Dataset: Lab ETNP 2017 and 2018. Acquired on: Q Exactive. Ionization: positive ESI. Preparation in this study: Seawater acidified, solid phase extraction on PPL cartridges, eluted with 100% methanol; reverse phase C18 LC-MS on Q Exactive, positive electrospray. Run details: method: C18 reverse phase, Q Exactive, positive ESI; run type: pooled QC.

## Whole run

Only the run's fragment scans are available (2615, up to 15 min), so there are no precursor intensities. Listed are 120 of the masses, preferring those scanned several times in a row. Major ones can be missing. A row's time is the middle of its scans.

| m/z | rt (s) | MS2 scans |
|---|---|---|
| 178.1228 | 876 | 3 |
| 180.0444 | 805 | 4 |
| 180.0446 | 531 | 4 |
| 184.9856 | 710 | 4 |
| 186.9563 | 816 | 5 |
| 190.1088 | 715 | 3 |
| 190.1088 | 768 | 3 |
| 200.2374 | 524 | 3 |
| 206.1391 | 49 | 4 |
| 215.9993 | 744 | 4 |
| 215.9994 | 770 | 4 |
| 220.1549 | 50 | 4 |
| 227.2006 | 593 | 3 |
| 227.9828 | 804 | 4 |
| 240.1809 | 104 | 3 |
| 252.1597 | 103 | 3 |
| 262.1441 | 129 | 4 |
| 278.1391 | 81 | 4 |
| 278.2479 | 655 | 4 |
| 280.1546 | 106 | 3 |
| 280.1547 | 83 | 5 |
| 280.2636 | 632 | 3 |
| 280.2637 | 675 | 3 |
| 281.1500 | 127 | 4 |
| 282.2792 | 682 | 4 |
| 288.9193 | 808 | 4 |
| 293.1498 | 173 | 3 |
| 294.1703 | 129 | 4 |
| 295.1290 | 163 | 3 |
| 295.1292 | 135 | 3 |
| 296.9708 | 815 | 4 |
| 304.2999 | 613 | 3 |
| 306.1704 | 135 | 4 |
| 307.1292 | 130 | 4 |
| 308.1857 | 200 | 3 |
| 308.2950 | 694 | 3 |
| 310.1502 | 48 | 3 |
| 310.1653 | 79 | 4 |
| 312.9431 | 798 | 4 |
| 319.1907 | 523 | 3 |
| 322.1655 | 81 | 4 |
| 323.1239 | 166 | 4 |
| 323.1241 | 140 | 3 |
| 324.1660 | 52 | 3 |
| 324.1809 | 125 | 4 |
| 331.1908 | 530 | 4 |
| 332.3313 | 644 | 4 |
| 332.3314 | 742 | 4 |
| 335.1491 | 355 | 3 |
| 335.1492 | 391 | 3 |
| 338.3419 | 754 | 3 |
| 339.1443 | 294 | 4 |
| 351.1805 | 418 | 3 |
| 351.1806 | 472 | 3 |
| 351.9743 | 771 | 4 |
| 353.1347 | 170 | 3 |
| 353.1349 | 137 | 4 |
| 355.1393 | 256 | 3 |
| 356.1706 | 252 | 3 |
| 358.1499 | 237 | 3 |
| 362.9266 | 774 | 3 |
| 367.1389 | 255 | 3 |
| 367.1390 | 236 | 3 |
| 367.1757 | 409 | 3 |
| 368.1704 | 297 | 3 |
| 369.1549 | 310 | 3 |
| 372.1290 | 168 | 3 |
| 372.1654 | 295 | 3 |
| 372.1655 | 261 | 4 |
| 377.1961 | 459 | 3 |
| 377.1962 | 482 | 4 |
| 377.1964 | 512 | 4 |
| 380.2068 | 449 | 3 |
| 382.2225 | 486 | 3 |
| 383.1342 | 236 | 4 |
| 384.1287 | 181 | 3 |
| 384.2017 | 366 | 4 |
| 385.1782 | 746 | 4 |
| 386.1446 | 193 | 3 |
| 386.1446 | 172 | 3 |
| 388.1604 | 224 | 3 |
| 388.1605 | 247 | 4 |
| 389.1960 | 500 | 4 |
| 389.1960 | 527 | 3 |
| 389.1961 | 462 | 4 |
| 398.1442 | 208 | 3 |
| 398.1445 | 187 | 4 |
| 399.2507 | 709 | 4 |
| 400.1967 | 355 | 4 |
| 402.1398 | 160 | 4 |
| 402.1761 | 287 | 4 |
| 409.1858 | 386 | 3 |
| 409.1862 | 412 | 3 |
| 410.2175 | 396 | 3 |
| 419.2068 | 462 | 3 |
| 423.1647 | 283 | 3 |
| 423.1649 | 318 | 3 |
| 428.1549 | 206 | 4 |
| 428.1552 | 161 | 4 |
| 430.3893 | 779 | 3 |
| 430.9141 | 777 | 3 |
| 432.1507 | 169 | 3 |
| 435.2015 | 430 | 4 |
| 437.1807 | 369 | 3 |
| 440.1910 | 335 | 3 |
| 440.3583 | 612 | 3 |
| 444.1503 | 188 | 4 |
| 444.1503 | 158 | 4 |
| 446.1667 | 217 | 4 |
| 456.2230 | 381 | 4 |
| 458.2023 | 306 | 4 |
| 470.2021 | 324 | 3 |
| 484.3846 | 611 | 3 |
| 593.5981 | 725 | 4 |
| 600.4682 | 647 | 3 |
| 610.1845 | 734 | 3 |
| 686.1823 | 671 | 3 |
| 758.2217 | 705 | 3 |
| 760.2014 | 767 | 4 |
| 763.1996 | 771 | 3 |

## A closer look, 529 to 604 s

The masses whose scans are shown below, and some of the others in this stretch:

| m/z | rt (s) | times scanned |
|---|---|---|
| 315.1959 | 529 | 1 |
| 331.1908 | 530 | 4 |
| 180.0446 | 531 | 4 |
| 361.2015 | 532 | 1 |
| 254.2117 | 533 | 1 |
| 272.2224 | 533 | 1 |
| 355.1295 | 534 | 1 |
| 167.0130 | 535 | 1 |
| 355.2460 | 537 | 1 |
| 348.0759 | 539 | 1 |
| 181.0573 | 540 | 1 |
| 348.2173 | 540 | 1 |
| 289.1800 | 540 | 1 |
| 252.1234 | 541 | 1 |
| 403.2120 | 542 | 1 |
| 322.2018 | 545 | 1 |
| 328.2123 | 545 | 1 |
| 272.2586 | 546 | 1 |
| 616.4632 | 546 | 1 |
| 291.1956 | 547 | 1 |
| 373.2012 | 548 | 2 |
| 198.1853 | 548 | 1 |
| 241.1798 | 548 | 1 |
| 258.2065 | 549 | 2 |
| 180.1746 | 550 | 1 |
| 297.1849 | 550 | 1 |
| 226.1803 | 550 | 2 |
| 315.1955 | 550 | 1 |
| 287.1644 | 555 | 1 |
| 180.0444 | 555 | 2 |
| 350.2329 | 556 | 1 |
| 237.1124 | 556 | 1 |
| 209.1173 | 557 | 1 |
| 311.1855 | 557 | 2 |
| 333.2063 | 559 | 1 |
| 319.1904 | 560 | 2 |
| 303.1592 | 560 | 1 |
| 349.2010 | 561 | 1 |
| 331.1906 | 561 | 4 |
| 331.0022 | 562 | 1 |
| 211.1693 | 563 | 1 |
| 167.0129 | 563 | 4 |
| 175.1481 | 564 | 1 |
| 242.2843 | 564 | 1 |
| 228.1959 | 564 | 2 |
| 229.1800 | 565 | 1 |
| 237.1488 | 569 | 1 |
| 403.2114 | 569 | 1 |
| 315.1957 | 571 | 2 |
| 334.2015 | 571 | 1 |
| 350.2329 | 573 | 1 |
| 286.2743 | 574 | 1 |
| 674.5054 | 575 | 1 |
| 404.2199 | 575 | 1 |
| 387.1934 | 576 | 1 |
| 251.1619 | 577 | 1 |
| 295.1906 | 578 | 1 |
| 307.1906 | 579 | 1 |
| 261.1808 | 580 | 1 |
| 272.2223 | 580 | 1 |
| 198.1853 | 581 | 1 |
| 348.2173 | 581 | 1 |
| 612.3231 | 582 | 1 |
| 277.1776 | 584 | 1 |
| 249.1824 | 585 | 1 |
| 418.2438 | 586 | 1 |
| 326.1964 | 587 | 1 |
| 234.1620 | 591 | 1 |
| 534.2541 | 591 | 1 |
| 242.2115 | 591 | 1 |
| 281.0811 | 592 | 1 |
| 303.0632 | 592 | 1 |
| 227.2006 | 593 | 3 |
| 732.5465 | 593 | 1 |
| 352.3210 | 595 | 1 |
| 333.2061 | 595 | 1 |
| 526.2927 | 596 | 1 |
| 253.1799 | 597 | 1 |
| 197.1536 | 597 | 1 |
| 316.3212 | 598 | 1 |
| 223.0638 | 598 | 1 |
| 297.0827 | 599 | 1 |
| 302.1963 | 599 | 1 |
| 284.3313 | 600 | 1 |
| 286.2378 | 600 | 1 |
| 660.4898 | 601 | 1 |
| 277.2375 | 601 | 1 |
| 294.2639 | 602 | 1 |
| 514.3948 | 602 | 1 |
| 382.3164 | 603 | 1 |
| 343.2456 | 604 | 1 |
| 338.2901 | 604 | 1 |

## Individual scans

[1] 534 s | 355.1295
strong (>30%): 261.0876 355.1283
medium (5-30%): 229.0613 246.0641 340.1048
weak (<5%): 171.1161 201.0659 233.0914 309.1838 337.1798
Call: Ion C19H19N2O5+, likely [M+H]+ of C19H18N2O5; structure open.
Peak assignments: 171.1161: C13H15+ (loss of C6H4N2O5) | 201.0659: C11H9N2O2+ (loss of C8H10O3) | 229.0613: C12H9N2O3+ (loss of C7H10O2) | 233.0914: C12H13N2O3+ (loss of C7H6O2) | 246.0641: C12H10N2O4+• | 261.0876: C13H13N2O4+ (loss of C6H6O) | 340.1048: C18H16N2O5+• | 355.1283: C19H19N2O5+ (precursor)

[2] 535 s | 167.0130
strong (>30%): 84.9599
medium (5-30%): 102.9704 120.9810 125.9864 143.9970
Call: Reads as inorganic or metal-containing ion.

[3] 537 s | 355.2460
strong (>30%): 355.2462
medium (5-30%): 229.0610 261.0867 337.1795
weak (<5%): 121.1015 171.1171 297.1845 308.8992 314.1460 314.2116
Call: The ion is C18H36NaO5+. Another ion of the same compound would help confirm this.

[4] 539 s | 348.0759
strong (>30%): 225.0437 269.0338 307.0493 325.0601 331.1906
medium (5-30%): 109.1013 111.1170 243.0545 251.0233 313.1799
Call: By mass alone: 111.1170 C8H15+, 109.1013 C8H13+.

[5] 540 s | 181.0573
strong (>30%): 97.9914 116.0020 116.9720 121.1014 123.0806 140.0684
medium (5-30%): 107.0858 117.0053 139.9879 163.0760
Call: By mass alone: 107.0858 C8H11+.

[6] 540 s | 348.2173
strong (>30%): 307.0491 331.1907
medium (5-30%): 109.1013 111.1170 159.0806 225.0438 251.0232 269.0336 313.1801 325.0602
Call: Ion C20H30NO4+, likely [M+NH4]+ of C20H26O4; structure open.
Peak assignments: 109.1013: C8H13+ | 111.1170: C8H15+ | 159.0806: C11H11O+ (loss of C9H19NO3) | 313.1801: C20H25O3+ (loss of H2O + NH3) | 331.1907: C20H27O4+ (loss of NH3)

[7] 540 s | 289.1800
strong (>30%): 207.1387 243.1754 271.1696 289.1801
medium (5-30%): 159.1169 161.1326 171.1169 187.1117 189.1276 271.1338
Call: The ion is C18H25O3+.
Peak assignments: 159.1169: C12H15+ (loss of C6H10O3) | 161.1326: C12H17+ (loss of C6H8O3) | 171.1169: C13H15+ (loss of C5H10O3) | 187.1117: C13H15O+ (loss of C5H10O2) | 189.1276: C13H17O+ (loss of C5H8O2) | 207.1387: C13H19O2+ (loss of C5H6O) | 243.1754: C17H23O+ (loss of CH2O2) | 271.1696: C18H23O2+ (loss of H2O) | 289.1801: C18H25O3+ (precursor)

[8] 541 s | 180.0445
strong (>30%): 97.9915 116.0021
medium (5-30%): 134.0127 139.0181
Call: Reads as calcium adduct ion (CaC6H10N3O+).

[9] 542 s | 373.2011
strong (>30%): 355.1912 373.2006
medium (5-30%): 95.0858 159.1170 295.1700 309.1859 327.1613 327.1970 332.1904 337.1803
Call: The ion is C22H29O5+.
Peak assignments: 95.0858: C7H11+ | 159.1170: C12H15+ | 295.1700: C20H23O2+ (loss of C2H6O3) | 309.1859: C21H25O2+ (loss of CH2O2 + H2O) | 337.1803: C22H25O3+ (loss of 2 H2O) | 355.1912: C22H27O4+ (loss of H2O) | 373.2006: C22H29O5+ (precursor)

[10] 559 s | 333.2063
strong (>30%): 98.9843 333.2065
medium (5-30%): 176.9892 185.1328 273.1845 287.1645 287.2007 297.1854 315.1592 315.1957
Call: The ion is C20H29O4+.
Peak assignments: 185.1328: C14H17+ (loss of C6H12O4) | 273.1845: C18H25O2+ (loss of C2H4O2) | 287.1645: C18H23O3+ (loss of C2H6O) | 287.2007: C19H27O2+ (loss of CH2O2) | 297.1854: C20H25O2+ (loss of 2 H2O) | 315.1957: C20H27O3+ (loss of H2O) | 333.2065: C20H29O4+ (precursor)

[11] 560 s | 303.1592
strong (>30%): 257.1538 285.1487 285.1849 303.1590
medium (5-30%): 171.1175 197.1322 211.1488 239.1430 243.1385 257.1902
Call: The ion is C18H23O4+.
Peak assignments: 171.1175: C13H15+ (loss of C5H8O4) | 197.1322: C15H17+ (loss of C3H6O4) | 211.1488: C16H19+ (loss of C2H4O4) | 239.1430: C17H19O+ (loss of CH2O2 + H2O) | 243.1385: C16H19O2+ (loss of C2H4O2) | 257.1538: C17H21O2+ (loss of CH2O2) | 285.1487: C18H21O3+ (loss of H2O) | 303.1590: C18H23O4+ (precursor)

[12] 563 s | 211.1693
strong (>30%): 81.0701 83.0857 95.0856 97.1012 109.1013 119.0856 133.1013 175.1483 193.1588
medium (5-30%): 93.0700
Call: Probably FA 13:1;O, C13H24O3, as [M+H-H2O]+.
Peak assignments: 81.0701: C6H9+ (loss of C7H14O2) | 83.0857: C6H11+ (loss of C7H12O2) | 93.0700: C7H9+ (loss of C6H14O2) | 95.0856: C7H11+ (loss of C6H12O2) | 97.1012: C7H13+ (loss of C6H10O2) | 109.1013: C8H13+ (loss of C5H10O2) | 133.1013: C10H13+ | 175.1483: C13H19+ (loss of 2 H2O) | 193.1588: C13H21O+ (loss of H2O)

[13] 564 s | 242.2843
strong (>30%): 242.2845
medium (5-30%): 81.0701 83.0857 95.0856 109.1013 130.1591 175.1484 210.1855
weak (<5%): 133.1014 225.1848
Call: Tentative composition C16H36N+.

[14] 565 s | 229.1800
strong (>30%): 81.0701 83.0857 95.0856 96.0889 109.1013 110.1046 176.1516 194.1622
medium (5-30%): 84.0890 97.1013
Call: Appears at about the same time as scan 12, and the two masses fit one molecule, C13H24O3, as [M+H-H2O]+ there and [M+H]+ here. The ion is then C13H25O3+.

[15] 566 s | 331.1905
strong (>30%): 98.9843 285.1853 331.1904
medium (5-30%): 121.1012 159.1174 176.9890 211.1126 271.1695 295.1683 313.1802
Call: The ion is C20H27O4+.

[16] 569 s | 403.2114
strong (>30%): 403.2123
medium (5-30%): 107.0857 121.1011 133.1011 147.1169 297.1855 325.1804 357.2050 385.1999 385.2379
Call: The ion is C23H31O6+.
Peak assignments: 107.0857: C8H11+ | 121.1011: C9H13+ | 133.1011: C10H13+ | 147.1169: C11H15+ | 297.1855: C20H25O2+ (loss of C3H6O4) | 325.1804: C21H25O3+ (loss of C2H6O3) | 403.2123: C23H31O6+ (precursor)

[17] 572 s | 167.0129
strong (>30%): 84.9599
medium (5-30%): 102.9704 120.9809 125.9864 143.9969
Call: Reads as inorganic or metal-containing ion.

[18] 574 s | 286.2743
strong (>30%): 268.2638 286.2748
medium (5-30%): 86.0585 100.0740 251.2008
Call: The ion is C17H36NO2+. A better scan would help confirm this.
Peak assignments: 268.2638: C17H34NO+ (loss of H2O) | 286.2748: C17H36NO2+ (precursor)

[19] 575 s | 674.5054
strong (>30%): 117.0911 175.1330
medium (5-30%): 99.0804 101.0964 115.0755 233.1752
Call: [M+NH4]+ of C33H68O12, probably PPG (11), CC(O)COC(C)COC(C)COC(C)COC(C)COC(C)COC(C)COC(C)COC(C)COC(C)COC(C)CO. Class: Organooxygen compounds.
Ranked candidates for C33H68O12 [M+NH4]+: PPG (11), CC(O)COC(C)COC(C)COC(C)COC(C)COC(C)COC(C)COC(C)COC(C)COC(C)COC(C)CO (0.71) | other (0.29)
Peak assignments: 99.0804: C6H11O+ | 101.0964: C6H13O+ | 115.0755: C6H11O2+ | 117.0911: C6H13O2+ | 175.1330: C9H19O3+ | 233.1752: C12H25O4+

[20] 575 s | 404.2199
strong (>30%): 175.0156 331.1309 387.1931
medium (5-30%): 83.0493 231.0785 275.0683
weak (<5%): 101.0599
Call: Reads as metal adduct ion.

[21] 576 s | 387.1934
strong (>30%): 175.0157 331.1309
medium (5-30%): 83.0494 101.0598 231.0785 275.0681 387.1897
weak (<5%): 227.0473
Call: Precursor loses C4H8 to 331.1309. Ranked ion formulas (unconfirmed): C19H32O6P+ 0.60; C24H28NaO3+ 0.09. Assuming C19H32O6P+: assigned product ions: 331.1309 C15H24O6P+, 275.0681 C11H16O6P+, 231.0785 C10H16O4P+, 227.0473 C10H12O4P+, 175.0157 C6H8O4P+, 101.0598 C5H9O2+, 83.0494 C5H7O+.

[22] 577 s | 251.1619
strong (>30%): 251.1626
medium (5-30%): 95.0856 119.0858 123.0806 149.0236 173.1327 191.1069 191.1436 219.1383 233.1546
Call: Ion C13H24NaO3+, likely [M+Na]+ of C13H24O3; structure open. Another ion of the same compound would help confirm this.
Peak assignments: 95.0856: C7H11+ (loss of C6H13NaO3) | 119.0858: C9H11+ | 123.0806: C8H11O+ | 173.1327: C13H17+ | 191.1436: C13H19O+ | 251.1626: C13H24NaO3+ (precursor)

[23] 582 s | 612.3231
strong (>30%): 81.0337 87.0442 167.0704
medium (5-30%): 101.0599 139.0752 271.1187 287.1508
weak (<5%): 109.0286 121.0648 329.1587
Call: Ion C27H50NO14+, likely [M+NH4]+ of C27H46O14; structure open.
Peak assignments: 81.0337: C5H5O+ | 87.0442: C4H7O2+ | 101.0599: C5H9O2+ | 121.0648: C8H9O+ | 139.0752: C8H11O2+ | 167.0704: C9H11O3+ | 271.1187: C13H19O6+

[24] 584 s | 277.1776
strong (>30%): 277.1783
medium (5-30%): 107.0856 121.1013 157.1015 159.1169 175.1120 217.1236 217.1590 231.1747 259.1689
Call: Ion C15H26NaO3+, likely [M+Na]+ of C15H26O3; structure open. A better scan would help confirm this.
Peak assignments: 107.0856: C8H11+ (loss of C7H15NaO3) | 121.1013: C9H13+ (loss of C6H13NaO3) | 157.1015: C12H13+ | 159.1169: C12H15+ | 175.1120: C12H15O+ | 217.1590: C15H21O+ | 277.1783: C15H26NaO3+ (precursor)

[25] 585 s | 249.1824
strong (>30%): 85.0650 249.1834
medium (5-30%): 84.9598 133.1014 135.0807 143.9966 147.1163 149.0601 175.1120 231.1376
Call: Tentative composition C14H26NaO2+. A better scan would help confirm this.
Peak assignments: 85.0650: C5H9O+ (loss of C9H17NaO) | 133.1014: C10H13+ | 147.1163: C11H15+ | 249.1834: C14H26NaO2+ (precursor)

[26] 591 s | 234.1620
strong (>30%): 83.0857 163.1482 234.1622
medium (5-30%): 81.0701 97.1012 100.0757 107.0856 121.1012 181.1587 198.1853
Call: Tentative composition C12H25ClNO+.
Peak assignments: 81.0701: C6H9+ | 83.0857: C6H11+ (loss of C6H14ClNO) | 97.1012: C7H13+ (loss of C5H12ClNO) | 100.0757: C5H10NO+ (loss of C7H15Cl) | 107.0856: C8H11+ | 121.1012: C9H13+ | 198.1853: C12H24NO+ (loss of HCl) | 234.1622: C12H25ClNO+ (precursor)

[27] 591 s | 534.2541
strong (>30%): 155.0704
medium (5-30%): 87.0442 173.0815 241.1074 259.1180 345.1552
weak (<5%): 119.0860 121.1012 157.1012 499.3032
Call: Tentatively CC1CC(=O)OC(C)CC(=O)OC(C)CC(=O)OC(C)CC(=O)OC(C)CC(=O)OC(C)CC(=O)O1 (C24H36O12, [M+NH4]+).
Ranked candidates for C24H36O12 [M+NH4]+: CC1CC(=O)OC(C)CC(=O)OC(C)CC(=O)OC(C)CC(=O)OC(C)CC(=O)OC(C)CC(=O)O1 (0.58) | CCC1OC(=O)C(CC)OC(=O)C(CC)OC(=O)C(CC)OC(=O)C(CC)OC(=O)C(CC)OC1=O (0.09) | other (0.33)
Peak assignments: 87.0442: C4H7O2+ | 155.0704: C8H11O3+ | 173.0815: C8H13O4+ | 241.1074: C12H17O5+ | 259.1180: C12H19O6+ | 345.1552: C16H25O8+ (loss of C8H15NO4)

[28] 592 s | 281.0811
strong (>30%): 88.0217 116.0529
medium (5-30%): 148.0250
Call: [M+H]+ of C10H20N2OS3, probably S-(diethylcarbamothioylsulfanyl) N,N-diethylcarbamothioate, CCN(CC)C(=O)SSC(=S)N(CC)CC.
Ranked candidates for C10H20N2OS3 [M+H]+: S-(diethylcarbamothioylsulfanyl) N,N-diethylcarbamothioate, CCN(CC)C(=O)SSC(=S)N(CC)CC (0.73) | other (0.27)
Peak assignments: 88.0217: C3H6NS+ (loss of C7H15NOS2) | 116.0529: C5H10NS+ (loss of C5H11NOS2) | 148.0250: C5H10NS2+ (loss of C5H11NOS)

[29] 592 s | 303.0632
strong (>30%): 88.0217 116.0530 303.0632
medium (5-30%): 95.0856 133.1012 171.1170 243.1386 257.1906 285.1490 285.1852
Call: Comes out with scan 28, and the two masses fit one molecule, C10H20N2OS3, as [M+H]+ there and [M+Na]+ here. Tentatively S-(diethylcarbamothioylsulfanyl) N,N-diethylcarbamothioate, CCN(CC)C(=O)SSC(=S)N(CC)CC (C10H20N2OS3, [M+Na]+). Another ion of the same compound would help confirm this.
Peak assignments: 88.0217: C3H6NS+ | 95.0856: C7H11+ | 116.0530: C5H10NS+ (loss of C5H10NNaOS2) | 133.1012: C10H13+ | 303.0632: C10H20N2NaOS3+ (precursor)

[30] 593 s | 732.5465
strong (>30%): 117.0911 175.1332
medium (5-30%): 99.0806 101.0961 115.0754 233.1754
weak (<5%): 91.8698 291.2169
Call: [M+NH4]+ of C36H74O13, probably PPG (12), CC(O)COC(C)COC(C)COC(C)COC(C)COC(C)COC(C)COC(C)COC(C)COC(C)COC(C)COC(C)CO. Class: Organooxygen compounds.
Ranked candidates for C36H74O13 [M+NH4]+: PPG (12), CC(O)COC(C)COC(C)COC(C)COC(C)COC(C)COC(C)COC(C)COC(C)COC(C)COC(C)COC(C)CO (0.89) | other (0.11)
Peak assignments: 99.0806: C6H11O+ | 101.0961: C6H13O+ | 115.0754: C6H11O2+ | 117.0911: C6H13O2+ | 175.1332: C9H19O3+ | 233.1754: C12H25O4+ | 291.2169: C15H31O5+

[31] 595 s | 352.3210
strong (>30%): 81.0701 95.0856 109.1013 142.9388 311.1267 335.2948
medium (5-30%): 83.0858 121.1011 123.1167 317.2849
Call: The ion is C22H42NO2+.
Peak assignments: 81.0701: C6H9+ | 83.0858: C6H11+ | 95.0856: C7H11+ | 109.1013: C8H13+ | 121.1011: C9H13+ | 123.1167: C9H15+ | 317.2849: C22H37O+ (loss of H2O + NH3) | 335.2948: C22H39O2+ (loss of NH3)

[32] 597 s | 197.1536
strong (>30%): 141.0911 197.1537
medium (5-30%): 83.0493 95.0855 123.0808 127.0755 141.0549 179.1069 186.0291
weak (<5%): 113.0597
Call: Ion C12H21O2+, likely [M+H]+ of C12H20O2; structure open.
Peak assignments: 83.0493: C5H7O+ (loss of C7H14O) | 95.0855: C7H11+ (loss of C5H10O2) | 113.0597: C6H9O2+ (loss of C6H12) | 123.0808: C8H11O+ (loss of C4H10O) | 127.0755: C7H11O2+ (loss of C5H10) | 141.0911: C8H13O2+ (loss of C4H8) | 197.1537: C12H21O2+ (precursor)

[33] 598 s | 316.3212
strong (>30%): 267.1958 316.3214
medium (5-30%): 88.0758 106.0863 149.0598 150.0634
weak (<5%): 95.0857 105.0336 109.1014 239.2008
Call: The ion is C19H42NO2+.

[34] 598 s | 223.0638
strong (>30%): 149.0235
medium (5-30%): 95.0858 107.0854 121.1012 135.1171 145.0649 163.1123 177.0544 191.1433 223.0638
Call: By mass alone: 107.0854 C8H11+, 95.0858 C7H11+.

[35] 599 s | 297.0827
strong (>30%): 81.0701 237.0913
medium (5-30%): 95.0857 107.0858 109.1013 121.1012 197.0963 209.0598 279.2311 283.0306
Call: By mass alone: 95.0857 C7H11+, 81.0701 C6H9+.

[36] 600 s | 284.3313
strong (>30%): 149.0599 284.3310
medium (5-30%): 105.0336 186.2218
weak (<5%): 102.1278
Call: Tentative composition C19H42N+. A better scan would help confirm this.

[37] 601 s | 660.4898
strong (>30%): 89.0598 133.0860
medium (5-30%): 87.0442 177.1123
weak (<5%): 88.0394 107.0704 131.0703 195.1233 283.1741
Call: Ion C32H70NO12+, likely [M+NH4]+ of C32H66O12; structure open. Class: Organooxygen compounds.
Peak assignments: 87.0442: C4H7O2+ | 89.0598: C4H9O2+ | 131.0703: C6H11O3+ | 133.0860: C6H13O3+ | 177.1123: C8H17O4+

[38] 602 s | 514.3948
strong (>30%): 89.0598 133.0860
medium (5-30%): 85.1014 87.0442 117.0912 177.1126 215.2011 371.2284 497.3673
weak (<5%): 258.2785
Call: Tentatively CCCCCCCCCOCCOCCOCCOCCOCCOCCOCCOCCO (C25H52O9, [M+NH4]+). Class: Organooxygen compounds.
Ranked candidates for C25H52O9 [M+NH4]+: CCCCCCCCCOCCOCCOCCOCCOCCOCCOCCOCCO (0.64) | other (0.36)
Peak assignments: 85.1014: C6H13+ | 87.0442: C4H7O2+ | 89.0598: C4H9O2+ | 117.0912: C6H13O2+ | 133.0860: C6H13O3+ | 177.1126: C8H17O4+ | 215.2011: C13H27O2+ | 258.2785: C16H36NO+ | 371.2284: C16H35O9+ (loss of C9H21N) | 497.3673: C25H53O9+ (loss of NH3)

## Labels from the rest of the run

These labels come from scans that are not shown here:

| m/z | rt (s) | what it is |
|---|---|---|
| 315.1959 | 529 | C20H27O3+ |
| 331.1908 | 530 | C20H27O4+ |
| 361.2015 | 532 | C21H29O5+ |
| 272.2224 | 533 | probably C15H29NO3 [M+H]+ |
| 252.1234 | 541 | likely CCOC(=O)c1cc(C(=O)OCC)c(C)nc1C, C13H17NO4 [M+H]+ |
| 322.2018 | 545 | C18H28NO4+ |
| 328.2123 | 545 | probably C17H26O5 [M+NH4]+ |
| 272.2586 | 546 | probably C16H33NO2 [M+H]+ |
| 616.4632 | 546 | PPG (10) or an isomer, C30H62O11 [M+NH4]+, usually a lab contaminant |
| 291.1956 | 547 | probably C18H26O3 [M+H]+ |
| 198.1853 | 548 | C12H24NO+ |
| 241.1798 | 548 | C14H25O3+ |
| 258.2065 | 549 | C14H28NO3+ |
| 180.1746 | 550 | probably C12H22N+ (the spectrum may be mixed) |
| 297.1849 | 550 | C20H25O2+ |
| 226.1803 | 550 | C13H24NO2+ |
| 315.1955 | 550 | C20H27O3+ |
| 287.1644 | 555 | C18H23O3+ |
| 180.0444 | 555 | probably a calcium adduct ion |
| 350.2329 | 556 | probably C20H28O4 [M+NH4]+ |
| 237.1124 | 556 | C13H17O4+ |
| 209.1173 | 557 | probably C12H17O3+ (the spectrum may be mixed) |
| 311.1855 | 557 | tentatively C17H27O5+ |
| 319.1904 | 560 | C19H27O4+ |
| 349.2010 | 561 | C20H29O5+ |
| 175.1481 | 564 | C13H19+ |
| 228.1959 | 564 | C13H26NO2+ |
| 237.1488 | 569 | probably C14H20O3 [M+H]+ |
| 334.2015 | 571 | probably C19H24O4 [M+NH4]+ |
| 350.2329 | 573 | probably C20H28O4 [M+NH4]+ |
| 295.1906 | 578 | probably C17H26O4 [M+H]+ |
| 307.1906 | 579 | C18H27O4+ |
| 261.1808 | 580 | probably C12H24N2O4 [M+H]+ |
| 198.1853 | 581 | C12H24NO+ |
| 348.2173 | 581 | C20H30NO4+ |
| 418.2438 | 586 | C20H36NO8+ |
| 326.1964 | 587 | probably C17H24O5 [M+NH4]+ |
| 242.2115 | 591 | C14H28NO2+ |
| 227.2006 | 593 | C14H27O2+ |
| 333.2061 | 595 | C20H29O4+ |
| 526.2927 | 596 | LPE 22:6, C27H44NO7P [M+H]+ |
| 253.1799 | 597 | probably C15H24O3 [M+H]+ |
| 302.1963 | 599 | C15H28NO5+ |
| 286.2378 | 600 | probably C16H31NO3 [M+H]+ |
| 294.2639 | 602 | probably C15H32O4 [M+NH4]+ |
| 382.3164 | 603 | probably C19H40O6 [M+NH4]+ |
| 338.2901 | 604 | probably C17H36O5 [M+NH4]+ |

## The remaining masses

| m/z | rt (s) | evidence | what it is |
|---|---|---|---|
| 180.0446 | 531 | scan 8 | probably a calcium adduct ion |
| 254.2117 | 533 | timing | probably [M+H-H2O]+ of the molecule that gives 272.2224 (C15H29NO3) |
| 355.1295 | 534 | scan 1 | probably C19H18N2O5 [M+H]+ |
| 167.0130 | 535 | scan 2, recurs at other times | probably an inorganic or metal-containing ion (perhaps background, or a peak's tail) |
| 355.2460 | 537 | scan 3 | probably C18H36NaO5+ |
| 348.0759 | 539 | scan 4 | not assigned |
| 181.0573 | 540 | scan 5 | not assigned |
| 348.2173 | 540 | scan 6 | probably C20H26O4 [M+NH4]+ |
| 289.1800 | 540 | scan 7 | C18H25O3+ |
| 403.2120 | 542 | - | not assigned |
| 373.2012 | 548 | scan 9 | C22H29O5+ |
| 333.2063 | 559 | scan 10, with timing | probably [M+H]+ of the molecule that gives 350.2329 (C20H28O4) |
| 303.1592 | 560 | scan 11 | C18H23O4+ |
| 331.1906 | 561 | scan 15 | probably C20H27O4+ |
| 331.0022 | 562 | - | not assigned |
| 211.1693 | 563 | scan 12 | likely FA 13:1;O, C13H24O3 [M+H-H2O]+ |
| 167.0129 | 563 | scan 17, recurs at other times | probably an inorganic or metal-containing ion (perhaps background, or a peak's tail) |
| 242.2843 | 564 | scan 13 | tentatively C16H36N+ |
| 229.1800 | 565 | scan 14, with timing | probably [M+H]+ of the molecule that gives 211.1693 (likely FA 13:1;O) |
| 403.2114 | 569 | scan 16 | C23H31O6+ |
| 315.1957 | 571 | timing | probably [M+H-H2O]+ of the molecule that gives 350.2329 (C20H28O4) |
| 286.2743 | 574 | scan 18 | probably C17H36NO2+ |
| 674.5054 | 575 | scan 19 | likely PPG (11), C33H68O12 [M+NH4]+, usually a lab contaminant |
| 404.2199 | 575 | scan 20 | probably a metal adduct ion |
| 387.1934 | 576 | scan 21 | not assigned |
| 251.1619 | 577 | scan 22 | probably C13H24O3 [M+Na]+ |
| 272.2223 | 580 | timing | probably [M+NH4]+ of the molecule that gives 277.1776 (C15H26O3) |
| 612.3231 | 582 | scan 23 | probably C27H46O14 [M+NH4]+ |
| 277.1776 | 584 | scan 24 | probably C15H26O3 [M+Na]+ |
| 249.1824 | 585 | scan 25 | tentatively C14H26NaO2+ |
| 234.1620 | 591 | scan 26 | tentatively C12H25ClNO+ |
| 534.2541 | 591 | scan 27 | tentatively CC1CC(=O)OC(C)CC(=O)OC(C)CC(=O)OC(C)CC(=O)OC(C)CC(=O)OC(C)CC(=O)O1, C24H36O12 [M+NH4]+, usually a lab contaminant |
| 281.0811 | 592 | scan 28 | likely S-(diethylcarbamothioylsulfanyl) N,N-diethylcarbamothioate, C10H20N2OS3 [M+H]+, usually a lab contaminant |
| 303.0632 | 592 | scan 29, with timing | probably [M+Na]+ of the molecule that gives 281.0811 (C10H20N2OS3), usually a lab contaminant |
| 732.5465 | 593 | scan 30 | likely PPG (12), C36H74O13 [M+NH4]+, usually a lab contaminant |
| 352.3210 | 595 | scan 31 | C22H42NO2+ |
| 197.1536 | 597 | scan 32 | probably C12H20O2 [M+H]+ |
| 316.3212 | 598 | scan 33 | probably C19H42NO2+ |
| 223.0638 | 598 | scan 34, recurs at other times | not assigned (perhaps background, or a peak's tail) |
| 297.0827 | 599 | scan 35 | not assigned |
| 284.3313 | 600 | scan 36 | tentatively C19H42N+ |
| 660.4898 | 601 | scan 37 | probably C32H66O12 [M+NH4]+ |
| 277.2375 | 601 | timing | probably [M+H]+ of the molecule that gives 294.2639 (C15H32O4) |
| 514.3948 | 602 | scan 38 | tentatively CCCCCCCCCOCCOCCOCCOCCOCCOCCOCCOCCO, C25H52O9 [M+NH4]+, usually a lab contaminant |
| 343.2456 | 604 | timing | probably [M+Na]+ of the molecule that gives 338.2901 (C17H36O5) |

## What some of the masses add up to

- At 533 s, 2 masses probably come from one molecule, C15H29NO3: 272.2224 [M+H]+ and 254.2117 [M+H-H2O]+.
- At 556 s, 2 masses probably come from one molecule, C20H28O4: 350.2329 [M+NH4]+ and 333.2063 [M+H]+.
- At 563 s, 2 masses probably come from one molecule, likely FA 13:1;O (C13H24O3): 211.1693 [M+H-H2O]+ and 229.1800 [M+H]+.
- At 573 s, 2 masses probably come from one molecule, C20H28O4: 350.2329 [M+NH4]+ and 315.1957 [M+H-H2O]+.
- At 584 s, 2 masses probably come from one molecule, C15H26O3: 277.1776 [M+Na]+ and 272.2223 [M+NH4]+.
- At 592 s, 2 masses probably come from one molecule, likely S-(diethylcarbamothioylsulfanyl) N,N-diethylcarbamothioate (C10H20N2OS3), usually a lab contaminant: 281.0811 [M+H]+ and 303.0632 [M+Na]+.
- At 602 s, 2 masses probably come from one molecule, C15H32O4: 294.2639 [M+NH4]+ and 277.2375 [M+H]+.
- At 604 s, 2 masses probably come from one molecule, C17H36O5: 338.2901 [M+NH4]+ and 343.2456 [M+Na]+.